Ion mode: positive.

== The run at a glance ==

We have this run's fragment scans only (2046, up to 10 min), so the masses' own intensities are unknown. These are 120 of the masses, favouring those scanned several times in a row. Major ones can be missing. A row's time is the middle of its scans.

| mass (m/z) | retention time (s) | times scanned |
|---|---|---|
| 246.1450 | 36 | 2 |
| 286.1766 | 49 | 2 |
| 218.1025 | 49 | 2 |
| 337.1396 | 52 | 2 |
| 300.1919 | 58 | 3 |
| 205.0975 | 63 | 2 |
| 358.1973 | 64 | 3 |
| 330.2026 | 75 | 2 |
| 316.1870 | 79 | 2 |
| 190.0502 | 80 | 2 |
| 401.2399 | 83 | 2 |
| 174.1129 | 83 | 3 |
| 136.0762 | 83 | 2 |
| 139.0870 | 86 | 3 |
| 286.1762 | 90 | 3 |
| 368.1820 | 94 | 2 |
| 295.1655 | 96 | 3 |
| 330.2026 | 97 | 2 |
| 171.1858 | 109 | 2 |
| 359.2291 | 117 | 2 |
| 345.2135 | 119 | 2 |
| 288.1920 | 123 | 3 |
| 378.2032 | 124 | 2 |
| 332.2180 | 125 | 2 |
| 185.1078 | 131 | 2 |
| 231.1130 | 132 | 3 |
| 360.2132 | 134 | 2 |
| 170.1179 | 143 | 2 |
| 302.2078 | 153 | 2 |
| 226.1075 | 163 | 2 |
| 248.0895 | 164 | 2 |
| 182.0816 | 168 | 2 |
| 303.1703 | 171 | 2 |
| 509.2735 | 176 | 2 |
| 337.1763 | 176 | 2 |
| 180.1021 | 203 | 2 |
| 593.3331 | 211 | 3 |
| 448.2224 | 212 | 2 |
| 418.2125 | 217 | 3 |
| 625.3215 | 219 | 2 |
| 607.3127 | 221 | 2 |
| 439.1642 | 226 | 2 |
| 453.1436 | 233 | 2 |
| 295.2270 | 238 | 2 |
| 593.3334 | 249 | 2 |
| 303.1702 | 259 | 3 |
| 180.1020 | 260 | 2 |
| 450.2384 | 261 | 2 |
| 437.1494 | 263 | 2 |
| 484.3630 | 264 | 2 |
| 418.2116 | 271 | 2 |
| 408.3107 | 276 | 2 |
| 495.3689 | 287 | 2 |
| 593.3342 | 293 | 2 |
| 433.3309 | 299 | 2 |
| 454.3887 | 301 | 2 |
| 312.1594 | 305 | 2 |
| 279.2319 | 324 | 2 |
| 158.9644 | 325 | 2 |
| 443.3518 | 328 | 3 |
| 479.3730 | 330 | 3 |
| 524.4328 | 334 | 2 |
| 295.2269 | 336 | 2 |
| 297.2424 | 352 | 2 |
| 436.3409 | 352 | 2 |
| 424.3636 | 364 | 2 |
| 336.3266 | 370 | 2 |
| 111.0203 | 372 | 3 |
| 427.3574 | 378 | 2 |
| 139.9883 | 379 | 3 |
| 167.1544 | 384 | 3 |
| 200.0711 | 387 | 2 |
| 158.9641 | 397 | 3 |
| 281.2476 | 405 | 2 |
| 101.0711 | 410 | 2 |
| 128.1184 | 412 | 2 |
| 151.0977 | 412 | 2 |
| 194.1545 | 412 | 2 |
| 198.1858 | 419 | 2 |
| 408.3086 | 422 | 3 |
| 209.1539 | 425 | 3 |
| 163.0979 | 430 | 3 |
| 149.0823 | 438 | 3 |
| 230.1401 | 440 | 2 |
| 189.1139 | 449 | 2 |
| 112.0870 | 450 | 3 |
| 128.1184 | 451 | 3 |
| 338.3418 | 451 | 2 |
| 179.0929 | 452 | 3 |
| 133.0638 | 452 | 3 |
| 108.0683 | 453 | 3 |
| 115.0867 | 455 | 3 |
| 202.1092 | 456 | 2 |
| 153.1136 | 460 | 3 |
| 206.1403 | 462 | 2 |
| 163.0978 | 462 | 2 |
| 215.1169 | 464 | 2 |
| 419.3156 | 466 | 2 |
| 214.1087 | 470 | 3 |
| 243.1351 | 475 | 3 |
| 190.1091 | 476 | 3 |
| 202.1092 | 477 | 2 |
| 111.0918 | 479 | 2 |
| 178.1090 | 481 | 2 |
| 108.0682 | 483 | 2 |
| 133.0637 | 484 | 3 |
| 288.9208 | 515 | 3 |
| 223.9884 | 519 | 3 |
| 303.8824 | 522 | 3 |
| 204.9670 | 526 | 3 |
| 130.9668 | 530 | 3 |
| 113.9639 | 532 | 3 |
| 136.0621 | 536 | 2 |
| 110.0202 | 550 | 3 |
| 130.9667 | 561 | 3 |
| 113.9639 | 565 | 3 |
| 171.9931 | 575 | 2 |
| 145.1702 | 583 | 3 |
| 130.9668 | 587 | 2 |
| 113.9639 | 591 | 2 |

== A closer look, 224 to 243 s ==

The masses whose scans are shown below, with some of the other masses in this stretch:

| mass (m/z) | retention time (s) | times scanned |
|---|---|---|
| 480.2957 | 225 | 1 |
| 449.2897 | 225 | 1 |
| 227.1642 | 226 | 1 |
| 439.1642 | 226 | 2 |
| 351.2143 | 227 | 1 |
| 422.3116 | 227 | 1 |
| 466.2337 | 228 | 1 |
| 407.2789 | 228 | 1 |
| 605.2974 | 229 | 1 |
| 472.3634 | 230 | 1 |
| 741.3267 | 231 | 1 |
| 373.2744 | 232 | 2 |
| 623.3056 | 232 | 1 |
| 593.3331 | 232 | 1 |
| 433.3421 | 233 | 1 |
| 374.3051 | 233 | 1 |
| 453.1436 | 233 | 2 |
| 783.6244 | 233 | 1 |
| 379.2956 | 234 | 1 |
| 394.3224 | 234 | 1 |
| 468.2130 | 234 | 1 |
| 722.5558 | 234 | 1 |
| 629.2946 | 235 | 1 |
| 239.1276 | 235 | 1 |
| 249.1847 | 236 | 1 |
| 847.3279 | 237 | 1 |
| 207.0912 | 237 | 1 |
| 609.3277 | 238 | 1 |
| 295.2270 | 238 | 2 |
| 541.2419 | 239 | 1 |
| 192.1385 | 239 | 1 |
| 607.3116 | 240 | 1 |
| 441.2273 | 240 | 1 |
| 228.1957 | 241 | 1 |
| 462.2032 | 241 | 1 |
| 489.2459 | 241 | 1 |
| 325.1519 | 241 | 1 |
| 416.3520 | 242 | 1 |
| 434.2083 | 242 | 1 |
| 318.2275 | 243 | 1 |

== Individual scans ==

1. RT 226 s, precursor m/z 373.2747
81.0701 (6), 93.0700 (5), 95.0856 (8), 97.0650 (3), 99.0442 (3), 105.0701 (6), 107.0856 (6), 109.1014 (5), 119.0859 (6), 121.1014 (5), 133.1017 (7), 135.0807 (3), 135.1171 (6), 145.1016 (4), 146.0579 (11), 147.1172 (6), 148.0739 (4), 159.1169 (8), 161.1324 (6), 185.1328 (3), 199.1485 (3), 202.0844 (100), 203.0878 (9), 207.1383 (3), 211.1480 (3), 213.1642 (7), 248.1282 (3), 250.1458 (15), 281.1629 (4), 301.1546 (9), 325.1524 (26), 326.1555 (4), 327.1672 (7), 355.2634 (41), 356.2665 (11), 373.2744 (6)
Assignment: Composition C24H37O3+; not identified further. This scan alone may not settle the call. Much of the strong signal is not assigned to this ion.

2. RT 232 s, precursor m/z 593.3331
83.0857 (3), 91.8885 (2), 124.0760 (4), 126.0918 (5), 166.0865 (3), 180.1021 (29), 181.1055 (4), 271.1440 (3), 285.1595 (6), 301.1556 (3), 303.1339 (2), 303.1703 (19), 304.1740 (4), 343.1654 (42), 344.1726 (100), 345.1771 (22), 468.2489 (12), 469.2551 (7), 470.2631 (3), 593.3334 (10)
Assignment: Ion C33H45N4O6+, likely [M+H]+ of C33H44N4O6; structure open. Class: Tetrapyrroles and derivatives.
Ranked candidates for C33H44N4O6 [M+H]+: CCC1=C(C)C(Cc2[nH]c(C=C3N=C(CC4NC(=O)C(C)C4CC)C(C)=C3CCC(=O)O)c(CCC(=O)O)c2C)NC1=O (in silico) (0.16); none of these (0.84)
Annotated peaks: 593.3334: C33H45N4O6+ precursor; 468.2489: C26H34N3O5+; 344.1726: C19H24N2O4+•; 343.1654: C19H23N2O4+; 303.1703: C17H23N2O3+; 285.1595: C17H21N2O2+; 180.1021: C10H14NO2+; 126.0918: C7H12NO+; 124.0760: C7H10NO+

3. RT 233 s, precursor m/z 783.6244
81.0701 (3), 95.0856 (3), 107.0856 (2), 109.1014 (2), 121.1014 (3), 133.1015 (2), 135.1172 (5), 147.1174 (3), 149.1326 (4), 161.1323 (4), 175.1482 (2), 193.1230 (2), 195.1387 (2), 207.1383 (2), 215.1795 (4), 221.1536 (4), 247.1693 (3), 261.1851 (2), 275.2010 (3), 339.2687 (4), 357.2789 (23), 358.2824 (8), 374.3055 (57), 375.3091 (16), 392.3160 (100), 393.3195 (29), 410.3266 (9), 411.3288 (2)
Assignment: Best ion formula, uncertain: C48H83N2O6+. This ion alone may not settle the call.
Annotated peaks: 410.3266: C24H44NO4+; 392.3160: C24H42NO3+; 374.3055: C24H40NO2+; 357.2789: C24H37O2+; 221.1536: C14H21O2+; 161.1323: C12H17+; 135.1172: C10H15+

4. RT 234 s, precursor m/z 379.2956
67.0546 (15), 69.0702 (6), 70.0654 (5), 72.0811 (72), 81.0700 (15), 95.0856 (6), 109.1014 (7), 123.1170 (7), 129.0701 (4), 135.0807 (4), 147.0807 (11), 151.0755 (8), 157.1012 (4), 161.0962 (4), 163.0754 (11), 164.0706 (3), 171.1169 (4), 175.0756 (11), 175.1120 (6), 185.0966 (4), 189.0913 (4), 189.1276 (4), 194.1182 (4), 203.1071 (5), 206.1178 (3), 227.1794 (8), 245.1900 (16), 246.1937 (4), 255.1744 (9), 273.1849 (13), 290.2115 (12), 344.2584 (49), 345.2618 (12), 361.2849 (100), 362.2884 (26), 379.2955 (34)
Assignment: Ion C22H39N2O3+, likely [M+H]+ of C22H38N2O3; structure open.
Annotated peaks: 379.2955: C22H39N2O3+ precursor; 361.2849: C22H37N2O2+ (loss of H2O); 344.2584: C22H34NO2+ (loss of H2O + NH3); 290.2115: C18H28NO2+ (loss of C4H11NO); 245.1900: C17H25O+; 203.1071: C13H15O2+; 185.0966: C13H13O+; 175.1120: C12H15O+; 175.0756: C11H11O2+; 163.0754: C10H11O2+; 161.0962: C11H13O+; 157.1012: C12H13+; 151.0755: C9H11O2+; 147.0807: C10H11O+; 129.0701: C10H9+; 123.1170: C9H15+; 109.1014: C8H13+; 95.0856: C7H11+; 81.0700: C6H9+; 72.0811: C4H10N+; 70.0654: C4H8N+; 69.0702: C5H9+; 67.0546: C5H7+

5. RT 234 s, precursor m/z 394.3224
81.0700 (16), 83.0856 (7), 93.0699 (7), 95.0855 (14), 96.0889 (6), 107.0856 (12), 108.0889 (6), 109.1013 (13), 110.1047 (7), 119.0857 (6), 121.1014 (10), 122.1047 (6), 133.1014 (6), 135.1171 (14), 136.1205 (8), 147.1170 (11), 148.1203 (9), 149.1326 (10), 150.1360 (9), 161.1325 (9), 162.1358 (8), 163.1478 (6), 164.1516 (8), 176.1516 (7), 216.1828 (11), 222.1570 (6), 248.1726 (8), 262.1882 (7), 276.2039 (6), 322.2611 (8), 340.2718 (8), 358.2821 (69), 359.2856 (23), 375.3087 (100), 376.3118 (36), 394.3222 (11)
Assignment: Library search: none. No confident formula. By mass alone: 161.1325 C12H17+, 149.1326 C11H17+, 147.1170 C11H15+, 135.1171 C10H15+, 133.1014 C10H13+, 121.1014 C9H13+, 119.0857 C9H11+, 109.1013 C8H13+, 107.0856 C8H11+, 95.0855 C7H11+, 93.0699 C7H9+, 83.0856 C6H11+, 81.0700 C6H9+.

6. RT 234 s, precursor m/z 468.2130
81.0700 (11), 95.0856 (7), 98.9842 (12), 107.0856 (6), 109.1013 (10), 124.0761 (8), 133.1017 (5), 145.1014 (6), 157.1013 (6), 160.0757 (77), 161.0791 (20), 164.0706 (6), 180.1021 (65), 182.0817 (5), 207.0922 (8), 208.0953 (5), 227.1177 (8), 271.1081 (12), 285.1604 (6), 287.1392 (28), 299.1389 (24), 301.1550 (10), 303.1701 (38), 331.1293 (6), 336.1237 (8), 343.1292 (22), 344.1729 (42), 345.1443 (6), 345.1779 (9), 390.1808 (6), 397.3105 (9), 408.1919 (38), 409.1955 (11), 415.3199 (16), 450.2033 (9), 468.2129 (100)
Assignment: Ion C25H30N3O6+, likely [M+H]+ of C25H29N3O6; structure open.
Annotated peaks: 468.2129: C25H30N3O6+ precursor; 450.2033: C25H28N3O5+ (loss of H2O); 408.1919: C23H26N3O4+ (loss of C2H4O2); 390.1808: C23H24N3O3+ (loss of C2H6O3); 345.1443: C18H21N2O5+; 344.1729: C19H24N2O4+•; 343.1292: C18H19N2O5+; 336.1237: C20H18NO4+; 331.1293: C17H19N2O5+; 303.1701: C17H23N2O3+; 301.1550: C17H21N2O3+; 299.1389: C17H19N2O3+; 287.1392: C16H19N2O3+; 285.1604: C17H21N2O2+; 271.1081: C15H15N2O3+; 227.1177: C14H15N2O+; 207.0922: C14H11N2+; 182.0817: C9H12NO3+; 180.1021: C10H14NO2+; 164.0706: C9H10NO2+; 160.0757: C10H10NO+; 157.1013: C12H13+; 145.1014: C11H13+; 133.1017: C10H13+; 124.0761: C7H10NO+; 109.1013: C8H13+; 107.0856: C8H11+; 95.0856: C7H11+; 81.0700: C6H9+

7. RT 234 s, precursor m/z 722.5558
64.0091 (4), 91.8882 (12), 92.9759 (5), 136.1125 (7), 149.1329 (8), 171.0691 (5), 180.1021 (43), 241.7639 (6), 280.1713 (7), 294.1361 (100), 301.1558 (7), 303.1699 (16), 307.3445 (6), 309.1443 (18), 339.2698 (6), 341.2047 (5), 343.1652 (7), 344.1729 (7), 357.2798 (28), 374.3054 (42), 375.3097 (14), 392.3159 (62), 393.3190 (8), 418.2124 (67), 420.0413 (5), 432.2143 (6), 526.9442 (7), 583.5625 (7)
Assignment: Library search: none. No confident formula. By mass alone: 149.1329 C11H17+, 136.1125 C9H14N+.

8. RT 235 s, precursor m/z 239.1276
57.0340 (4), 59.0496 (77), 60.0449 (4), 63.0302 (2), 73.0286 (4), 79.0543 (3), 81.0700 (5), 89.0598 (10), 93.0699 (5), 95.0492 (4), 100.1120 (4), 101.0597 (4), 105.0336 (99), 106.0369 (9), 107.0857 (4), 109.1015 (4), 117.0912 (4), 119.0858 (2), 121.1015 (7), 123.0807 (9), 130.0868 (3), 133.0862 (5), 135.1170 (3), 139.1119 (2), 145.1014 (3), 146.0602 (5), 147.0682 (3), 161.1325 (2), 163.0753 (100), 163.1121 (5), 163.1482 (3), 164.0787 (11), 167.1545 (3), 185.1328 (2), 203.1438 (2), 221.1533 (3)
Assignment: Ion C13H19O4+, likely [M+H]+ of C13H18O4; structure open.
Ranked candidates for C13H18O4 [M+H]+: 2-[2-(2-methoxyethoxy)ethoxy]-1-phenylethanone, COCCOCCOCC(=O)c1ccccc1 (0.14); 1-(2-hydroxypropoxy)propan-2-yl benzoate, CC(O)COCC(C)OC(=O)c1ccccc1 (0.09); none of these (0.77)
Annotated peaks: 163.1121: C11H15O+ (loss of C2H4O3); 163.0753: C10H11O2+ (loss of C3H8O2); 133.0862: C6H13O3+; 123.0807: C8H11O+; 121.1015: C9H13+; 109.1015: C8H13+; 105.0336: C7H5O+; 101.0597: C5H9O2+; 95.0492: C6H7O+; 93.0699: C7H9+; 89.0598: C4H9O2+; 81.0700: C6H9+; 59.0496: C3H7O+

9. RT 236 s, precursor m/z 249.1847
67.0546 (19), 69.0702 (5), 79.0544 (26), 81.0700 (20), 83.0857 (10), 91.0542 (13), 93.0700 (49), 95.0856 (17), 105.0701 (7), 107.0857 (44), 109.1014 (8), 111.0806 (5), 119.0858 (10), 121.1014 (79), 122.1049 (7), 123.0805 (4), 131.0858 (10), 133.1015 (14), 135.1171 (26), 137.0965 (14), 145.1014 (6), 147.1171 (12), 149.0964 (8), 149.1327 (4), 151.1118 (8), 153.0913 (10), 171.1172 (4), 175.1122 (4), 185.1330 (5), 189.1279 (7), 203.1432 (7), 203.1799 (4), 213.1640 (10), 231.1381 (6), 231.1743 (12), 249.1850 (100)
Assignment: Composition C16H25O2+; not identified further.
Annotated peaks: 249.1850: C16H25O2+ precursor; 231.1743: C16H23O+ (loss of H2O); 213.1640: C16H21+ (loss of 2 H2O); 203.1799: C15H23+ (loss of CH2O2); 203.1432: C14H19O+ (loss of C2H6O); 189.1279: C13H17O+ (loss of C3H8O); 185.1330: C14H17+; 175.1122: C12H15O+ (loss of C4H10O); 171.1172: C13H15+; 153.0913: C9H13O2+ (loss of C7H12); 151.1118: C10H15O+ (loss of C6H10O); 149.1327: C11H17+; 149.0964: C10H13O+; 147.1171: C11H15+; 145.1014: C11H13+; 137.0965: C9H13O+; 135.1171: C10H15+; 133.1015: C10H13+; 131.0858: C10H11+; 123.0805: C8H11O+; 121.1014: C9H13+; 119.0858: C9H11+; 111.0806: C7H11O+; 109.1014: C8H13+; 107.0857: C8H11+; 105.0701: C8H9+; 95.0856: C7H11+; 93.0700: C7H9+; 91.0542: C7H7+; 83.0857: C6H11+; 81.0700: C6H9+; 79.0544: C6H7+; 69.0702: C5H9+; 67.0546: C5H7+

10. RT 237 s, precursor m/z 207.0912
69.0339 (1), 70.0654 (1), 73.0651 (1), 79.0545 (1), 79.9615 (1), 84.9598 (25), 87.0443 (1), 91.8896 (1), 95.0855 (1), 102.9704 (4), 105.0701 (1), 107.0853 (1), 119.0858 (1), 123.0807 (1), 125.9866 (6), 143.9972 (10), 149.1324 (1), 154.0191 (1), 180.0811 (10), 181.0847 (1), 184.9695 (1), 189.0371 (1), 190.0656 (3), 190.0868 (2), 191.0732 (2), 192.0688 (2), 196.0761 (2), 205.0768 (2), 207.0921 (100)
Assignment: Best ion formula, uncertain: C14H11N2+. Possibly formed in the source.

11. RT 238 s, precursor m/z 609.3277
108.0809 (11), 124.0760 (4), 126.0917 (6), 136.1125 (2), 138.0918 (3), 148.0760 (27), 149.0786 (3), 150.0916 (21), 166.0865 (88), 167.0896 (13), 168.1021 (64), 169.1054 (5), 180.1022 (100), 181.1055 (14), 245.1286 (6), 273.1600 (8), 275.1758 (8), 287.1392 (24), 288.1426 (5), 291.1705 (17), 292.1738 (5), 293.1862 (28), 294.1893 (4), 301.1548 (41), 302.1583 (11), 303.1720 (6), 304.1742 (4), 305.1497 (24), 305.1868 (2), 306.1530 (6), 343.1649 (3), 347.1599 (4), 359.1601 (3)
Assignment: Ion C33H45N4O7+, likely [M+H]+ of C33H44N4O7; structure open.
Annotated peaks: 347.1599: C18H23N2O5+; 305.1497: C16H21N2O4+; 301.1548: C17H21N2O3+; 293.1862: C16H25N2O3+; 291.1705: C16H23N2O3+; 287.1392: C16H19N2O3+; 275.1758: C16H23N2O2+; 273.1600: C16H21N2O2+; 245.1286: C14H17N2O2+; 180.1022: C10H14NO2+; 168.1021: C9H14NO2+; 166.0865: C9H12NO2+; 150.0916: C9H12NO+; 148.0760: C9H10NO+; 126.0917: C7H12NO+; 108.0809: C7H10N+

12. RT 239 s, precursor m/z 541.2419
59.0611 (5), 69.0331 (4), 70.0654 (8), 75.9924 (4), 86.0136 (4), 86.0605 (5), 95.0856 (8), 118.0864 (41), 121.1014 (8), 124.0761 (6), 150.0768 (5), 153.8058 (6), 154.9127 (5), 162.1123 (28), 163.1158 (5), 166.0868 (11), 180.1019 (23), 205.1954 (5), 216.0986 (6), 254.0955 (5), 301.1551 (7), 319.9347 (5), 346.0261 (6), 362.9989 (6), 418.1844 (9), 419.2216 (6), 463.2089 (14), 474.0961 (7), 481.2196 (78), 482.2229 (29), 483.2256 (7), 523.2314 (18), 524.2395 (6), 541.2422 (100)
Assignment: Composition C28H38NaO9+; not identified further. This ion alone may not settle the call.

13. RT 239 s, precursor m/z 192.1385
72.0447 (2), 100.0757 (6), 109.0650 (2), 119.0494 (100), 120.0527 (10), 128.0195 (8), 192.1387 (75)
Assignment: Composition C12H18NO+; not identified further.
Annotated peaks: 192.1387: C12H18NO+ precursor; 119.0494: C8H7O+ (loss of C4H11N); 100.0757: C5H10NO+ (loss of C7H8)

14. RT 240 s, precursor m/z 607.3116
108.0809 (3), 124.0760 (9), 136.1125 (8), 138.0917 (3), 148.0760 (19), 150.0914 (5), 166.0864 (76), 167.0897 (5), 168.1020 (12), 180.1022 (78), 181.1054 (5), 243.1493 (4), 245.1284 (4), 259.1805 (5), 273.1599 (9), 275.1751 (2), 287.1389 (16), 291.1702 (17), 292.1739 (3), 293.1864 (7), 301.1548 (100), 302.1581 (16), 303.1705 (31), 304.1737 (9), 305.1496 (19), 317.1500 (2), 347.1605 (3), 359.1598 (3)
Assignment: Ion C33H43N4O7+, likely [M+H]+ of C33H42N4O7; structure open.
Annotated peaks: 305.1496: C16H21N2O4+; 303.1705: C17H23N2O3+; 301.1548: C17H21N2O3+; 293.1864: C16H25N2O3+; 291.1702: C16H23N2O3+; 287.1389: C16H19N2O3+; 273.1599: C16H21N2O2+; 259.1805: C16H23N2O+; 180.1022: C10H14NO2+; 168.1020: C9H14NO2+; 166.0864: C9H12NO2+; 150.0914: C9H12NO+; 148.0760: C9H10NO+; 136.1125: C9H14N+; 124.0760: C7H10NO+

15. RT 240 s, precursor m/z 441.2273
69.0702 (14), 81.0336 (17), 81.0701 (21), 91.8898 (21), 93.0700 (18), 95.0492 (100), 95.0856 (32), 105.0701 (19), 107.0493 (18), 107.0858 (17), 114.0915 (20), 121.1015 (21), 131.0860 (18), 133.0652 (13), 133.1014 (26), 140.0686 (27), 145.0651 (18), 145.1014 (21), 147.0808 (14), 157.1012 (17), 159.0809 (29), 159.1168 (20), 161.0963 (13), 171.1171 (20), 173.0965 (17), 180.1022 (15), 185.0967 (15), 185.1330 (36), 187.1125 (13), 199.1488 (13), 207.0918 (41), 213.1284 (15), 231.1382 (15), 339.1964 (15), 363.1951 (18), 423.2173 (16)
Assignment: Best ion formula, uncertain: C26H33O6+.
Ranked candidates for C26H32O6 [M+H]+: CC1(C)OC(=O)C=CC2(C)C1C(O)C(=O)C1(C)C2CCC2(C)C(c3ccoc3)CC3OC321 (0.22); Deacetylgedunin, CC1(C)C(=O)C=CC2(C)C1CC(O)C1(C)C2CCC2(C)C(c3ccoc3)OC(=O)C3OC321 (0.21); CC1(C)OC(=O)C=CC2(C)C1CC(=O)C1(C)C2C(O)CC2(C)C(c3ccoc3)CC3OC321 (0.06); none of these (0.51)
Annotated peaks: 423.2173: C26H31O5+ (loss of H2O); 363.1951: C24H27O3+ (loss of C2H6O3); 339.1964: C22H27O3+; 231.1382: C15H19O2+; 213.1284: C15H17O+; 199.1488: C15H19+; 187.1125: C13H15O+; 185.1330: C14H17+; 185.0967: C13H13O+; 173.0965: C12H13O+; 171.1171: C13H15+; 161.0963: C11H13O+; 159.1168: C12H15+; 159.0809: C11H11O+; 157.1012: C12H13+; 147.0808: C10H11O+; 145.1014: C11H13+; 145.0651: C10H9O+; 133.1014: C10H13+; 133.0652: C9H9O+; 131.0860: C10H11+; 121.1015: C9H13+; 107.0858: C8H11+; 107.0493: C7H7O+; 105.0701: C8H9+; 95.0856: C7H11+; 95.0492: C6H7O+; 93.0700: C7H9+; 81.0701: C6H9+; 81.0336: C5H5O+; 69.0702: C5H9+

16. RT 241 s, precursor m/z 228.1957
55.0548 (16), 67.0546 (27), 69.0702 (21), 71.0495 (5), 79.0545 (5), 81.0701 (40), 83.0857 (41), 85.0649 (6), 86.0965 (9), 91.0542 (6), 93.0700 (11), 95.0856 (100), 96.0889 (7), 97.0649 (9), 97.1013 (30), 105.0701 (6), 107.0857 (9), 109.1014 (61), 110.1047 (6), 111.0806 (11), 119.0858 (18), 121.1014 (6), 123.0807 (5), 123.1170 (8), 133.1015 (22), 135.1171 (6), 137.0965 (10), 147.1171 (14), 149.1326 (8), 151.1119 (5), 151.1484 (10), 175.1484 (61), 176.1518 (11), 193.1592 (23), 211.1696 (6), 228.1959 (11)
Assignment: Composition C13H26NO2+; not identified further. Class: Fatty Acyls.
Annotated peaks: 228.1959: C13H26NO2+ precursor; 211.1696: C13H23O2+ (loss of NH3); 193.1592: C13H21O+ (loss of H2O + NH3); 175.1484: C13H19+ (loss of 2 H2O + NH3); 151.1484: C11H19+ (loss of C2H7NO2); 151.1119: C10H15O+; 149.1326: C11H17+; 147.1171: C11H15+; 135.1171: C10H15+; 133.1015: C10H13+; 123.1170: C9H15+; 123.0807: C8H11O+; 121.1014: C9H13+; 119.0858: C9H11+; 111.0806: C7H11O+; 109.1014: C8H13+; 107.0857: C8H11+; 105.0701: C8H9+; 97.1013: C7H13+; 97.0649: C6H9O+; 95.0856: C7H11+; 93.0700: C7H9+; 91.0542: C7H7+; 86.0965: C5H12N+; 85.0649: C5H9O+; 83.0857: C6H11+; 81.0701: C6H9+; 79.0545: C6H7+; 71.0495: C4H7O+; 69.0702: C5H9+; 67.0546: C5H7+; 55.0548: C4H7+

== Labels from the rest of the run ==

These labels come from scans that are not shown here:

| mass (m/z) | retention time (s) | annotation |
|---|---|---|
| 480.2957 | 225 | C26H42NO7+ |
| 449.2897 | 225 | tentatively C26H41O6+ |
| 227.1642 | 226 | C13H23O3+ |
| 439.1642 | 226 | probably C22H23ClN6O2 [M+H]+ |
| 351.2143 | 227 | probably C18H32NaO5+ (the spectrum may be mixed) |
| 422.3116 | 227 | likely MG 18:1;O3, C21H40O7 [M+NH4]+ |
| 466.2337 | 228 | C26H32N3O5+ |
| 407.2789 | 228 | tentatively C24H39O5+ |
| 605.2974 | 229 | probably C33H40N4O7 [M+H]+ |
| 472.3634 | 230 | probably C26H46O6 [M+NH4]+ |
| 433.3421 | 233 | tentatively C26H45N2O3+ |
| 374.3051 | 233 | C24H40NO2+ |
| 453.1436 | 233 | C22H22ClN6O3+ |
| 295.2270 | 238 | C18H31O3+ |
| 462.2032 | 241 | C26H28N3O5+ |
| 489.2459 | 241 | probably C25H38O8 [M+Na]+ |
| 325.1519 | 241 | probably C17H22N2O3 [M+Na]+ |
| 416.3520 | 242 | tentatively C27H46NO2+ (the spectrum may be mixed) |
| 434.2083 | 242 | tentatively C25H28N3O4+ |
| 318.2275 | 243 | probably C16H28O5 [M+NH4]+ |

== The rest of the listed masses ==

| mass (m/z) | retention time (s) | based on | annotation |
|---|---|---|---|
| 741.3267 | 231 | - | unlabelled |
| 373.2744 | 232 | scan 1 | probably C24H37O3+ (the spectrum may be mixed) |
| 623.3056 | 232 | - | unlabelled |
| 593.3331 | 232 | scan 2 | probably C33H44N4O6 [M+H]+ |
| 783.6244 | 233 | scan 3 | tentatively C48H83N2O6+ |
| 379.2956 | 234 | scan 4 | probably C22H38N2O3 [M+H]+ |
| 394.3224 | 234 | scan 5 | unlabelled |
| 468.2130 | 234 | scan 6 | probably C25H29N3O6 [M+H]+ |
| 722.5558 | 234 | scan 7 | unlabelled |
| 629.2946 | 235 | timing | probably [M+Na]+ of the molecule that gives 607.3116 (C33H42N4O7) |
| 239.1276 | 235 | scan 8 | probably C13H18O4 [M+H]+ |
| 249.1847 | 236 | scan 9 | C16H25O2+ |
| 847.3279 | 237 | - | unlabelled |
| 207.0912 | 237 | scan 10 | tentatively C14H11N2+ |
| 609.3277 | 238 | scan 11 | probably C33H44N4O7 [M+H]+ |
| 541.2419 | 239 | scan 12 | probably C28H38NaO9+ |
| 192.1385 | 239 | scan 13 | C12H18NO+ |
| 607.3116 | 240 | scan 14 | probably C33H42N4O7 [M+H]+ |
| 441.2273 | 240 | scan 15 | tentatively C26H33O6+ |
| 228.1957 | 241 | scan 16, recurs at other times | C13H26NO2+ (perhaps background, or a peak's tail) |

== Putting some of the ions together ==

- At 240 s, 2 masses probably come from one molecule, C33H42N4O7: 607.3116 [M+H]+ and 629.2946 [M+Na]+.